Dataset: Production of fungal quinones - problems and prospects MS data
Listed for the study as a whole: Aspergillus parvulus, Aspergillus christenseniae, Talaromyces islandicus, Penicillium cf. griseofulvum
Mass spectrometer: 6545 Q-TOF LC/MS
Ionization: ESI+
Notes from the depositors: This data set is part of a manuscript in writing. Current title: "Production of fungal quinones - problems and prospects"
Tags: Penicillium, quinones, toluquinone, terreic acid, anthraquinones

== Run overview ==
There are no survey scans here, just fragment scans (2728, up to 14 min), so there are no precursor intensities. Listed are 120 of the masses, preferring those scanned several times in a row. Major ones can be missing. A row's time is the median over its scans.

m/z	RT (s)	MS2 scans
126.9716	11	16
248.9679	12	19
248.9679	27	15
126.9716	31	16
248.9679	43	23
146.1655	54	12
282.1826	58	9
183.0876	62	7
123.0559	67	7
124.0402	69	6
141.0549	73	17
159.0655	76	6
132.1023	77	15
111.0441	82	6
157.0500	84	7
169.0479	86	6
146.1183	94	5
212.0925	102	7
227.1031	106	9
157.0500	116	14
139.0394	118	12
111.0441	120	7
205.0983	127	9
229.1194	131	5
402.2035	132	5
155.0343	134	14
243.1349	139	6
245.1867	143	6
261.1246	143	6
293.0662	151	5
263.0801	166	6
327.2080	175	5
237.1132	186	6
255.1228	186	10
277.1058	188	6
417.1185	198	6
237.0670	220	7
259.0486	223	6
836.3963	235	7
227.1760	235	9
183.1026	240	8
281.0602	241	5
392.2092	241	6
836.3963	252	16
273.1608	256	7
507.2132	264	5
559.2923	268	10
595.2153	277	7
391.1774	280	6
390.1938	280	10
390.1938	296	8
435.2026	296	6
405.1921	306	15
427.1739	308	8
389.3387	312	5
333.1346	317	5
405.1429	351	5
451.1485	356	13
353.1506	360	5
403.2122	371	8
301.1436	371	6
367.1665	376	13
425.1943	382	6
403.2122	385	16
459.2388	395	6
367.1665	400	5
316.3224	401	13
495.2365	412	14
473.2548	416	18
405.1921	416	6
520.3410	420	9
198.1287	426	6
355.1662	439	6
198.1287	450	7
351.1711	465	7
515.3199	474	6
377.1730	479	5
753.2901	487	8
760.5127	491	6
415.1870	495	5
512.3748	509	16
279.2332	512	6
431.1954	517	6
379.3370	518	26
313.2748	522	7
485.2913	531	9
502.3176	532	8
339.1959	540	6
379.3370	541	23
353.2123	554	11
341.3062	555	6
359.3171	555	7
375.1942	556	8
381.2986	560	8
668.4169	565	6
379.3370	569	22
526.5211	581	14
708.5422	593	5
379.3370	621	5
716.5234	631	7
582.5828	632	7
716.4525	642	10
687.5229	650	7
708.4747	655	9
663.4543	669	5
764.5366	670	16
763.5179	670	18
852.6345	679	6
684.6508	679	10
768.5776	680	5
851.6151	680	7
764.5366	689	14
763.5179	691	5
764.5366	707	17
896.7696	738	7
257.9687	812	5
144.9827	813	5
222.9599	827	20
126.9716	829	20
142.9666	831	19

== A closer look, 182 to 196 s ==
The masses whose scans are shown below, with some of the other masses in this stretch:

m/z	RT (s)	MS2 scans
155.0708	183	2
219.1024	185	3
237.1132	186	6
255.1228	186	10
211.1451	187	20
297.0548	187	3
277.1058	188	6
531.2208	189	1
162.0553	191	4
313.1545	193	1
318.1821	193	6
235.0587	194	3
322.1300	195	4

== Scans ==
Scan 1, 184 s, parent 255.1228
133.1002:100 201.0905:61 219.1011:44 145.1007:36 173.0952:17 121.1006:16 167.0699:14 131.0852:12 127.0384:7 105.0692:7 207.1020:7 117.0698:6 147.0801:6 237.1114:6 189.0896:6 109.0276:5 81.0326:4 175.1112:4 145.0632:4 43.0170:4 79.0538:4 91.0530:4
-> Ion C13H19O5+, likely [M+H]+ of C13H18O5; structure open.
Peaks:
  237.1114 C13H17O4+
  219.1011 C13H15O3+
  207.1020 C12H15O3+
  201.0905 C13H13O2+
  189.0896 C12H13O2+
  175.1112 C12H15O+
  173.0952 C12H13O+
  167.0699 C9H11O3+
  147.0801 C10H11O+
  145.1007 C11H13+
  133.1002 C10H13+
  131.0852 C10H11+
  127.0384 C6H7O3+
  121.1006 C9H13+
  117.0698 C9H9+
  109.0276 C6H5O2+
  105.0692 C8H9+
  81.0326 C5H5O+

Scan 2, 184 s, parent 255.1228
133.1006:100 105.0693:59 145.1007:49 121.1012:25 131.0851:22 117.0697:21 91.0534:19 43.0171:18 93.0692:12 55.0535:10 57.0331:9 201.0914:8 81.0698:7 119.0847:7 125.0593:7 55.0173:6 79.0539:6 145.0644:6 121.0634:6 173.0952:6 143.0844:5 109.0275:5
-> Ion C13H19O5+, likely [M+H]+ of C13H18O5; structure open.
Peaks:
  201.0914 C13H13O2+
  173.0952 C12H13O+
  145.1007 C11H13+
  145.0644 C10H9O+
  143.0844 C11H11+
  133.1006 C10H13+
  131.0851 C10H11+
  125.0593 C7H9O2+
  121.1012 C9H13+
  121.0634 C8H9O+
  119.0847 C9H11+
  117.0697 C9H9+
  109.0275 C6H5O2+
  105.0693 C8H9+
  93.0692 C7H9+
  91.0534 C7H7+
  81.0698 C6H9+
  79.0539 C6H7+
  57.0331 C3H5O+
  55.0535 C4H7+
  55.0173 C3H3O+
  43.0171 C2H3O+

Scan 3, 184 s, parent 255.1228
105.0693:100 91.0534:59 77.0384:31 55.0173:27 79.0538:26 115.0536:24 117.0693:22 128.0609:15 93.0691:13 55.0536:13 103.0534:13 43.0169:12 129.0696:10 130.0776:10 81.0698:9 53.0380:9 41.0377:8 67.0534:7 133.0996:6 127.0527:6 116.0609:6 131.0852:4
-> Ion C13H19O5+, likely [M+H]+ of C13H18O5; structure open.
Peaks:
  133.0996 C10H13+
  131.0852 C10H11+
  129.0696 C10H9+
  128.0609 C10H8+•
  127.0527 C10H7+
  117.0693 C9H9+
  115.0536 C9H7+
  105.0693 C8H9+
  103.0534 C8H7+
  93.0691 C7H9+
  91.0534 C7H7+
  81.0698 C6H9+
  79.0538 C6H7+
  77.0384 C6H5+
  67.0534 C5H7+
  55.0536 C4H7+
  55.0173 C3H3O+
  53.0380 C4H5+
  43.0169 C2H3O+
  41.0377 C3H5+

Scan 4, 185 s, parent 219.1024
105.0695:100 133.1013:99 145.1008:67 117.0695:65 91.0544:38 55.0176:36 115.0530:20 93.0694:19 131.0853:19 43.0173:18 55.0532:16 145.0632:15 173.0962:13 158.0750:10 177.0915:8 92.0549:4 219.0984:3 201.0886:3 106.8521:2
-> The ion is C13H15O3+.
Peaks:
  219.0984 C13H15O3+ (precursor)
  177.0915 C11H13O2+
  173.0962 C12H13O+
  145.1008 C11H13+
  145.0632 C10H9O+
  133.1013 C10H13+
  131.0853 C10H11+
  117.0695 C9H9+
  115.0530 C9H7+
  105.0695 C8H9+
  93.0694 C7H9+
  91.0544 C7H7+
  55.0532 C4H7+
  55.0176 C3H3O+
  43.0173 C2H3O+

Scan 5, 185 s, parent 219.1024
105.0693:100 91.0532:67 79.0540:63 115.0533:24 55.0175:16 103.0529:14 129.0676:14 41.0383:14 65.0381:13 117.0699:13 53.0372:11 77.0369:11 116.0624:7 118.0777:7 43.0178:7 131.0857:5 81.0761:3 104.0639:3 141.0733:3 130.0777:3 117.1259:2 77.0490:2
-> The ion is C13H15O3+.
Peaks:
  131.0857 C10H11+
  117.0699 C9H9+
  115.0533 C9H7+
  105.0693 C8H9+
  103.0529 C8H7+
  91.0532 C7H7+
  79.0540 C6H7+
  65.0381 C5H5+
  55.0175 C3H3O+
  53.0372 C4H5+
  43.0178 C2H3O+
  41.0383 C3H5+

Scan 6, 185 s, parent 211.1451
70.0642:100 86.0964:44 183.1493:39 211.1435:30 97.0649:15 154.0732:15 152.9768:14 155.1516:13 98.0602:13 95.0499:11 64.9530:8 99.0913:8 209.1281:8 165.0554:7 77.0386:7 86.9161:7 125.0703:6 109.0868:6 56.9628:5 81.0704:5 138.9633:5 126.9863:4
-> Formula C11H18N2O2, ion [M+H]+. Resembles Cyclo(proline-leucine) (CC(C)CC1NC(=O)C2CCCN2C1=O) but not peak for peak; possibly an isomer.
Peaks:
  211.1435 C11H19N2O2+ (precursor)
  183.1493 C10H19N2O+
  154.0732 C7H10N2O2+•
  98.0602 C5H8NO+
  86.0964 C5H12N+
  70.0642 C4H8N+

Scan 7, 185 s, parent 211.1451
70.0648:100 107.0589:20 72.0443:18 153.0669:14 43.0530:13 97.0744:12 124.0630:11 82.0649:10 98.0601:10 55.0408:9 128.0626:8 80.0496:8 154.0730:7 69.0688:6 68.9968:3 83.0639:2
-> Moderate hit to Cyclo(proline-leucine), CC(C)CC1NC(=O)C2CCCN2C1=O; C11H18N2O2 as [M+H]+. The formula is firmer than the structure.
Peaks:
  98.0601 C5H8NO+
  82.0649 C5H8N+
  72.0443 C3H6NO+
  70.0648 C4H8N+
  69.0688 C5H9+
  43.0530 C3H7+

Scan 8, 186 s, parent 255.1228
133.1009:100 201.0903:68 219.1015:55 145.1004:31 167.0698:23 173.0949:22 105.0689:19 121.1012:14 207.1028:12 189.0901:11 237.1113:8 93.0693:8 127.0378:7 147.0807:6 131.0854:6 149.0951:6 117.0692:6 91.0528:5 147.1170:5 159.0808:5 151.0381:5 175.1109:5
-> Ion C13H19O5+, likely [M+H]+ of C13H18O5; structure open.
Peaks:
  237.1113 C13H17O4+
  219.1015 C13H15O3+
  201.0903 C13H13O2+
  189.0901 C12H13O2+
  175.1109 C12H15O+
  173.0949 C12H13O+
  167.0698 C9H11O3+
  159.0808 C11H11O+
  151.0381 C8H7O3+
  149.0951 C10H13O+
  147.1170 C11H15+
  147.0807 C10H11O+
  145.1004 C11H13+
  133.1009 C10H13+
  131.0854 C10H11+
  127.0378 C6H7O3+
  121.1012 C9H13+
  117.0692 C9H9+
  105.0689 C8H9+
  93.0693 C7H9+
  91.0528 C7H7+

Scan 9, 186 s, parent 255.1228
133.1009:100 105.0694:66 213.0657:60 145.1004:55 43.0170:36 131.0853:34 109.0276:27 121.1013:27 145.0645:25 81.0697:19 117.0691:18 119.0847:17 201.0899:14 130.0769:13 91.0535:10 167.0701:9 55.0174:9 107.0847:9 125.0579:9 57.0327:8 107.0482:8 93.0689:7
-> Ion C13H19O5+, likely [M+H]+ of C13H18O5; structure open.
Peaks:
  201.0899 C13H13O2+
  167.0701 C9H11O3+
  145.1004 C11H13+
  145.0645 C10H9O+
  133.1009 C10H13+
  131.0853 C10H11+
  130.0769 C10H10+•
  121.1013 C9H13+
  119.0847 C9H11+
  117.0691 C9H9+
  109.0276 C6H5O2+
  107.0847 C8H11+
  107.0482 C7H7O+
  105.0694 C8H9+
  93.0689 C7H9+
  91.0535 C7H7+
  81.0697 C6H9+
  57.0327 C3H5O+
  55.0174 C3H3O+
  43.0170 C2H3O+

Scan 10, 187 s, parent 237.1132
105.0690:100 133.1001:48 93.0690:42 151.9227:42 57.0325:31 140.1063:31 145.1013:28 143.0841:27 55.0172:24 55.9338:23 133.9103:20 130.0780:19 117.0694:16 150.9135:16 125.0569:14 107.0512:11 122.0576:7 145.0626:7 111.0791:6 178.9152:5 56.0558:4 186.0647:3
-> The ion is C13H17O4+.
Peaks:
  145.1013 C11H13+
  143.0841 C11H11+
  133.1001 C10H13+
  130.0780 C10H10+•
  117.0694 C9H9+
  111.0791 C7H11O+
  105.0690 C8H9+
  93.0690 C7H9+
  57.0325 C3H5O+
  55.0172 C3H3O+

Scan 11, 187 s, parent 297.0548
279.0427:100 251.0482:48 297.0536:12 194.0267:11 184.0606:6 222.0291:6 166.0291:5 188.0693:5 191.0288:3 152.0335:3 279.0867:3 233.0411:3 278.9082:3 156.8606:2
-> Ion C12H13N2O5S+, likely [M+H]+ of C12H12N2O5S; structure open.
Peaks:
  297.0536 C12H13N2O5S+ (precursor)
  279.0427 C12H11N2O4S+
  251.0482 C11H11N2O3S+
  194.0267 C9H8NO2S+
  188.0693 C11H10NO2+
  184.0606 C8H10NO4+
Chance of each structure for C12H12N2O5S [M+H]+:
  0.12 COc1cc2nc(SCC(=O)O)[nH]c(=O)c2cc1OC
  0.11 O=C(O)c1cccc(N=C2NC(=O)C(CO)(CO)S2)c1
  0.77 none of these

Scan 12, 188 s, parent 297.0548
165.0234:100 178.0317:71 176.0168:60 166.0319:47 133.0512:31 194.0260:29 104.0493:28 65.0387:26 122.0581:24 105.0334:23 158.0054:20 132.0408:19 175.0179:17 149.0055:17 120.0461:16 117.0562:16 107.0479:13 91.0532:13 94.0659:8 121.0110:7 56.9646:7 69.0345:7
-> Ion C12H13N2O5S+, likely [M+H]+ of C12H12N2O5S; structure open. Likely class: Carboxylic acids and derivatives.
Peaks:
  194.0260 C9H8NO2S+
  178.0317 C9H8NOS+
  176.0168 C9H6NOS+
  166.0319 C8H8NOS+
  165.0234 C8H7NOS+•
  149.0055 C8H5OS+
  133.0512 C8H7NO+•
  121.0110 C7H5S+
  117.0562 C8H7N+•
  107.0479 C7H7O+
  105.0334 C7H5O+
  104.0493 C7H6N+
  94.0659 C6H8N+
  91.0532 C7H7+
  65.0387 C5H5+
Chance of each structure for C12H12N2O5S [M+H]+:
  0.07 NC(Cc1cc(O)c2c(c1)SCC(C(=O)O)=N2)C(=O)O
  0.04 O=C(O)CNC(=O)C(O)Cc1cc(O)c2ncsc2c1 (in silico)
  0.04 O=CCNC(=O)OCCc1ccc(O)c2[nH]c(=O)sc12
  0.85 none of these

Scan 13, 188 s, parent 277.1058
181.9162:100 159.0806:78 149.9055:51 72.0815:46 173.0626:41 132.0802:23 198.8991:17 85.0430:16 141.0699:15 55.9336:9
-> Comes out with scan 1, and together they fit one molecule, C13H18O5, as [M+H]+ there and [M+Na]+ here. Going by this scan only: Ion formula probably C15H17O5+. This scan alone may not settle the call. Some main peaks are unassigned, so the spectrum may be mixed.

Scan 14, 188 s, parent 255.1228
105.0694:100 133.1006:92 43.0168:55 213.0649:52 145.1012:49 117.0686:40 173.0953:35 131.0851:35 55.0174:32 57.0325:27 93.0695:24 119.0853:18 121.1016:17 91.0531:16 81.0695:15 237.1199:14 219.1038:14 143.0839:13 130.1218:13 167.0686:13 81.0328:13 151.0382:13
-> Mass differences fit C6H10O5 to 93.0695. Small ions: 145.1012 C11H13+, 133.1006 C10H13+, 131.0851 C10H11+, 121.1016 C9H13+, 119.0853 C9H11+, 105.0694 C8H9+, 93.0695 C7H9+, 81.0695 C6H9+, 57.0325 C3H5O+, 55.0174 C3H3O+, 43.0168 C2H3O+.

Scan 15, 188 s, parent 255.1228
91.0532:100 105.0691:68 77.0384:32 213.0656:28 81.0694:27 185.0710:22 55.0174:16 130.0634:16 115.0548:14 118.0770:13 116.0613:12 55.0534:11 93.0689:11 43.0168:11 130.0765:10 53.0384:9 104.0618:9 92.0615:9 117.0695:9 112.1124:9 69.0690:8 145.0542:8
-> Ion C13H19O5+, likely [M+H]+ of C13H18O5; structure open.
Peaks:
  130.0765 C10H10+•
  118.0770 C9H10+•
  117.0695 C9H9+
  116.0613 C9H8+•
  115.0548 C9H7+
  105.0691 C8H9+
  93.0689 C7H9+
  91.0532 C7H7+
  81.0694 C6H9+
  77.0384 C6H5+
  69.0690 C5H9+
  55.0534 C4H7+
  55.0174 C3H3O+
  53.0384 C4H5+
  43.0168 C2H3O+

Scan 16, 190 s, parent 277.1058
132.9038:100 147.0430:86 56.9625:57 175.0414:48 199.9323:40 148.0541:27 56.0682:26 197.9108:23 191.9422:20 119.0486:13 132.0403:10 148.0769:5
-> Comes out with scan 1, and the two masses fit one molecule, C13H18O5, as [M+H]+ there and [M+Na]+ here. From this scan alone: Ion formula probably C15H17O5+. This scan alone may not settle the call. Some main peaks are unassigned, so the spectrum may be mixed.

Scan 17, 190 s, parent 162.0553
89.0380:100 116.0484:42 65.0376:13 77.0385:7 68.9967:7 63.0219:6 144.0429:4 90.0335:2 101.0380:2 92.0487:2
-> Tentatively 2,4-Quinolinediol, Oc1cc(O)c2ccccc2n1 (C9H7NO2, [M+H]+). Likely class: Quinolines and derivatives.
Peaks:
  144.0429 C9H6NO+
  116.0484 C8H6N+
  89.0380 C7H5+
  77.0385 C6H5+
  68.9967 C3HO2+
  65.0376 C5H5+
  63.0219 C5H3+
Chance of each structure for C9H7NO2 [M+H]+:
  0.61 2,4-Quinolinediol, Oc1cc(O)c2ccccc2n1
  0.04 2,8-Quinolinediol, O=c1ccc2cccc(O)c2[nH]1
  0.35 none of these

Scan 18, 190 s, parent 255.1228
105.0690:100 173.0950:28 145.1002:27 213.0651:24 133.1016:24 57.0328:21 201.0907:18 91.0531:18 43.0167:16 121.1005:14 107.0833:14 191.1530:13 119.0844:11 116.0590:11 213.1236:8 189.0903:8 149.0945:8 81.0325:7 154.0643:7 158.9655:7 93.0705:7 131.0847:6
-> Ion C13H19O5+, likely [M+H]+ of C13H18O5; structure open.
Peaks:
  201.0907 C13H13O2+
  189.0903 C12H13O2+
  173.0950 C12H13O+
  149.0945 C10H13O+
  145.1002 C11H13+
  133.1016 C10H13+
  131.0847 C10H11+
  121.1005 C9H13+
  119.0844 C9H11+
  105.0690 C8H9+
  93.0705 C7H9+
  91.0531 C7H7+
  81.0325 C5H5O+
  57.0328 C3H5O+
  43.0167 C2H3O+

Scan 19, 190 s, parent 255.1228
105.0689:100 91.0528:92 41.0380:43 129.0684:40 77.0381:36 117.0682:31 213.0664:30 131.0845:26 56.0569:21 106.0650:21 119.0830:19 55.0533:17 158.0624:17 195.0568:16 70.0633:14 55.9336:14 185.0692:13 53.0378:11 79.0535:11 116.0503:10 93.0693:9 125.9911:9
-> Small ions: 131.0845 C10H11+, 106.0650 C7H8N+, 105.0689 C8H9+, 93.0693 C7H9+, 79.0535 C6H7+, 77.0381 C6H5+, 55.0533 C4H7+, 53.0378 C4H5+, 41.0380 C3H5+.

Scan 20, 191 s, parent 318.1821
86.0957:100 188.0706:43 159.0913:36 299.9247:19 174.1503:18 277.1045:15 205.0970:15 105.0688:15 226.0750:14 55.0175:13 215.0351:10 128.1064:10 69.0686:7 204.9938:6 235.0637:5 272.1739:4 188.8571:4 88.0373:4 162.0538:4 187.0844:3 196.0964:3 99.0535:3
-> Likely Leu-Trp, CC(C)CC(N)C(=O)NC(Cc1c[nH]c2ccccc12)C(=O)O or a close isomer (C17H23N3O3, [M+H]+).
Peaks:
  272.1739 C16H22N3O+
  205.0970 C11H13N2O2+
  188.0706 C11H10NO2+
  159.0913 C10H11N2+
  128.1064 C7H14NO+
  105.0688 C8H9+
  86.0957 C5H12N+
  69.0686 C5H9+
  55.0175 C3H3O+

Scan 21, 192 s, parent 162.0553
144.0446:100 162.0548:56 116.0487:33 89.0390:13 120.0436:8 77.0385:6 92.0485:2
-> Ion C9H8NO2+, likely [M+H]+ of C9H7NO2; structure open.
Peaks:
  162.0548 C9H8NO2+ (precursor)
  144.0446 C9H6NO+
  120.0436 C7H6NO+
  116.0487 C8H6N+
  89.0390 C7H5+
  77.0385 C6H5+
Chance of each structure for C9H7NO2 [M+H]+:
  0.21 2,4-Quinolinediol, Oc1cc(O)c2ccccc2n1
  0.06 2,8-Quinolinediol, O=c1ccc2cccc(O)c2[nH]1
  0.04 quinoline-2,6-diol, Oc1ccc2nc(O)ccc2c1
  0.04 7-hydroxy-1H-quinolin-2-one, O=c1ccc2ccc(O)cc2[nH]1
  0.65 none of these

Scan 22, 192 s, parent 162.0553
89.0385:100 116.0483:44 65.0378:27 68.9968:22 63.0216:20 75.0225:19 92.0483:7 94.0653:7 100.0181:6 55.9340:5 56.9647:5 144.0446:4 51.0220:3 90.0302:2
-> Tentatively 2,4-Quinolinediol, Oc1cc(O)c2ccccc2n1 (C9H7NO2, [M+H]+). Likely class: Quinolines and derivatives.
Peaks:
  116.0483 C8H6N+
  92.0483 C6H6N+
  89.0385 C7H5+
  68.9968 C3HO2+
  65.0378 C5H5+
  63.0216 C5H3+
Chance of each structure for C9H7NO2 [M+H]+:
  0.60 2,4-Quinolinediol, Oc1cc(O)c2ccccc2n1
  0.04 2,8-Quinolinediol, O=c1ccc2cccc(O)c2[nH]1
  0.36 none of these

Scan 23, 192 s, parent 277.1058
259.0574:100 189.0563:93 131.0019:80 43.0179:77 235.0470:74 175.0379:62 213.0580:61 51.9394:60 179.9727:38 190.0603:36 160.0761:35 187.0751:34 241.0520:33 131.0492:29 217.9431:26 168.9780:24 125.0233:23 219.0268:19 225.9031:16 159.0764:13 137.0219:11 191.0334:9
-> Comes out with scan 1, and together they fit one molecule, C13H18O5, as [M+H]+ there and [M+Na]+ here. Going by this scan only: Ion formula probably C15H17O5+. This scan alone may not settle the call.

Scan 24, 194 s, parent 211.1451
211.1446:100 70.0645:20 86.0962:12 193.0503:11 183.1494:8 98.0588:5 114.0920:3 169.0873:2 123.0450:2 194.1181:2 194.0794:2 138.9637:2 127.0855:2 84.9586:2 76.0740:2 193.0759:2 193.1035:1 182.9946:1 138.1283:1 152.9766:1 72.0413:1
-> Tentatively Cyclo(proline-leucine), CC(C)CC1NC(=O)C2CCCN2C1=O or a related isomer (C11H18N2O2, [M+H]+). Likely class: Carboxylic acids and derivatives.
Peaks:
  211.1446 C11H19N2O2+ (precursor)
  194.1181 C11H16NO2+
  183.1494 C10H19N2O+
  138.1283 C9H16N+
  127.0855 C6H11N2O+
  114.0920 C6H12NO+
  98.0588 C5H8NO+
  86.0962 C5H12N+
  70.0645 C4H8N+
Chance of each structure for C11H18N2O2 [M+H]+:
  0.42 Cyclo(proline-leucine), CC(C)CC1NC(=O)C2CCCN2C1=O
  0.58 none of these

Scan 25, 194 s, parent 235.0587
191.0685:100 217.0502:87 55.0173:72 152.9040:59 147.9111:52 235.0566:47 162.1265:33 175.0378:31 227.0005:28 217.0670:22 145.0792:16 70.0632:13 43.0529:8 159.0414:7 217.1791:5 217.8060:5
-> Mass differences fit CO2 to 191.0685. Small ions: 55.0173 C3H3O+.

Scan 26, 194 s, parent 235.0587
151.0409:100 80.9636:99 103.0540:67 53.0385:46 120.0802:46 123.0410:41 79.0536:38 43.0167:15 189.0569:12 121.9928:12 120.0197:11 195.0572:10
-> Small ions: 103.0540 C8H7+, 79.0536 C6H7+, 53.0385 C4H5+, 43.0167 C2H3O+.

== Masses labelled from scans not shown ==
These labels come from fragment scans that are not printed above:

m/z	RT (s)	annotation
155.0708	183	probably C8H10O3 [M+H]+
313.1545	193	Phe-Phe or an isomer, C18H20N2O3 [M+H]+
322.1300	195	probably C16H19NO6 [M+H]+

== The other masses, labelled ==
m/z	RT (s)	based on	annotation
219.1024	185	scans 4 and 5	C13H15O3+
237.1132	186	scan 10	C13H17O4+
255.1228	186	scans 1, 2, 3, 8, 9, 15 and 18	probably C13H18O5 [M+H]+
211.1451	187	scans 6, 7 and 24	tentatively Cyclo(proline-leucine) or an isomer, C11H18N2O2 [M+H]+
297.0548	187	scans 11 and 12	probably C12H12N2O5S [M+H]+
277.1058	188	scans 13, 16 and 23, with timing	tentatively C15H17O5+ (the spectrum may be mixed), though it may just be [M+Na]+ of the molecule that gives 255.1228 (C13H18O5)
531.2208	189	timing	probably [2M+Na]+ of the molecule that gives 255.1228 (C13H18O5)
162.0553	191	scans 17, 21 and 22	tentatively 2,4-Quinolinediol, C9H7NO2 [M+H]+
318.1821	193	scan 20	likely Leu-Trp or an isomer, C17H23N3O3 [M+H]+
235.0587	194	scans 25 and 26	not assigned

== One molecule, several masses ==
- At 186 s, 2 masses probably come from one molecule, C13H18O5: 255.1228 [M+H]+ and 531.2208 [2M+Na]+.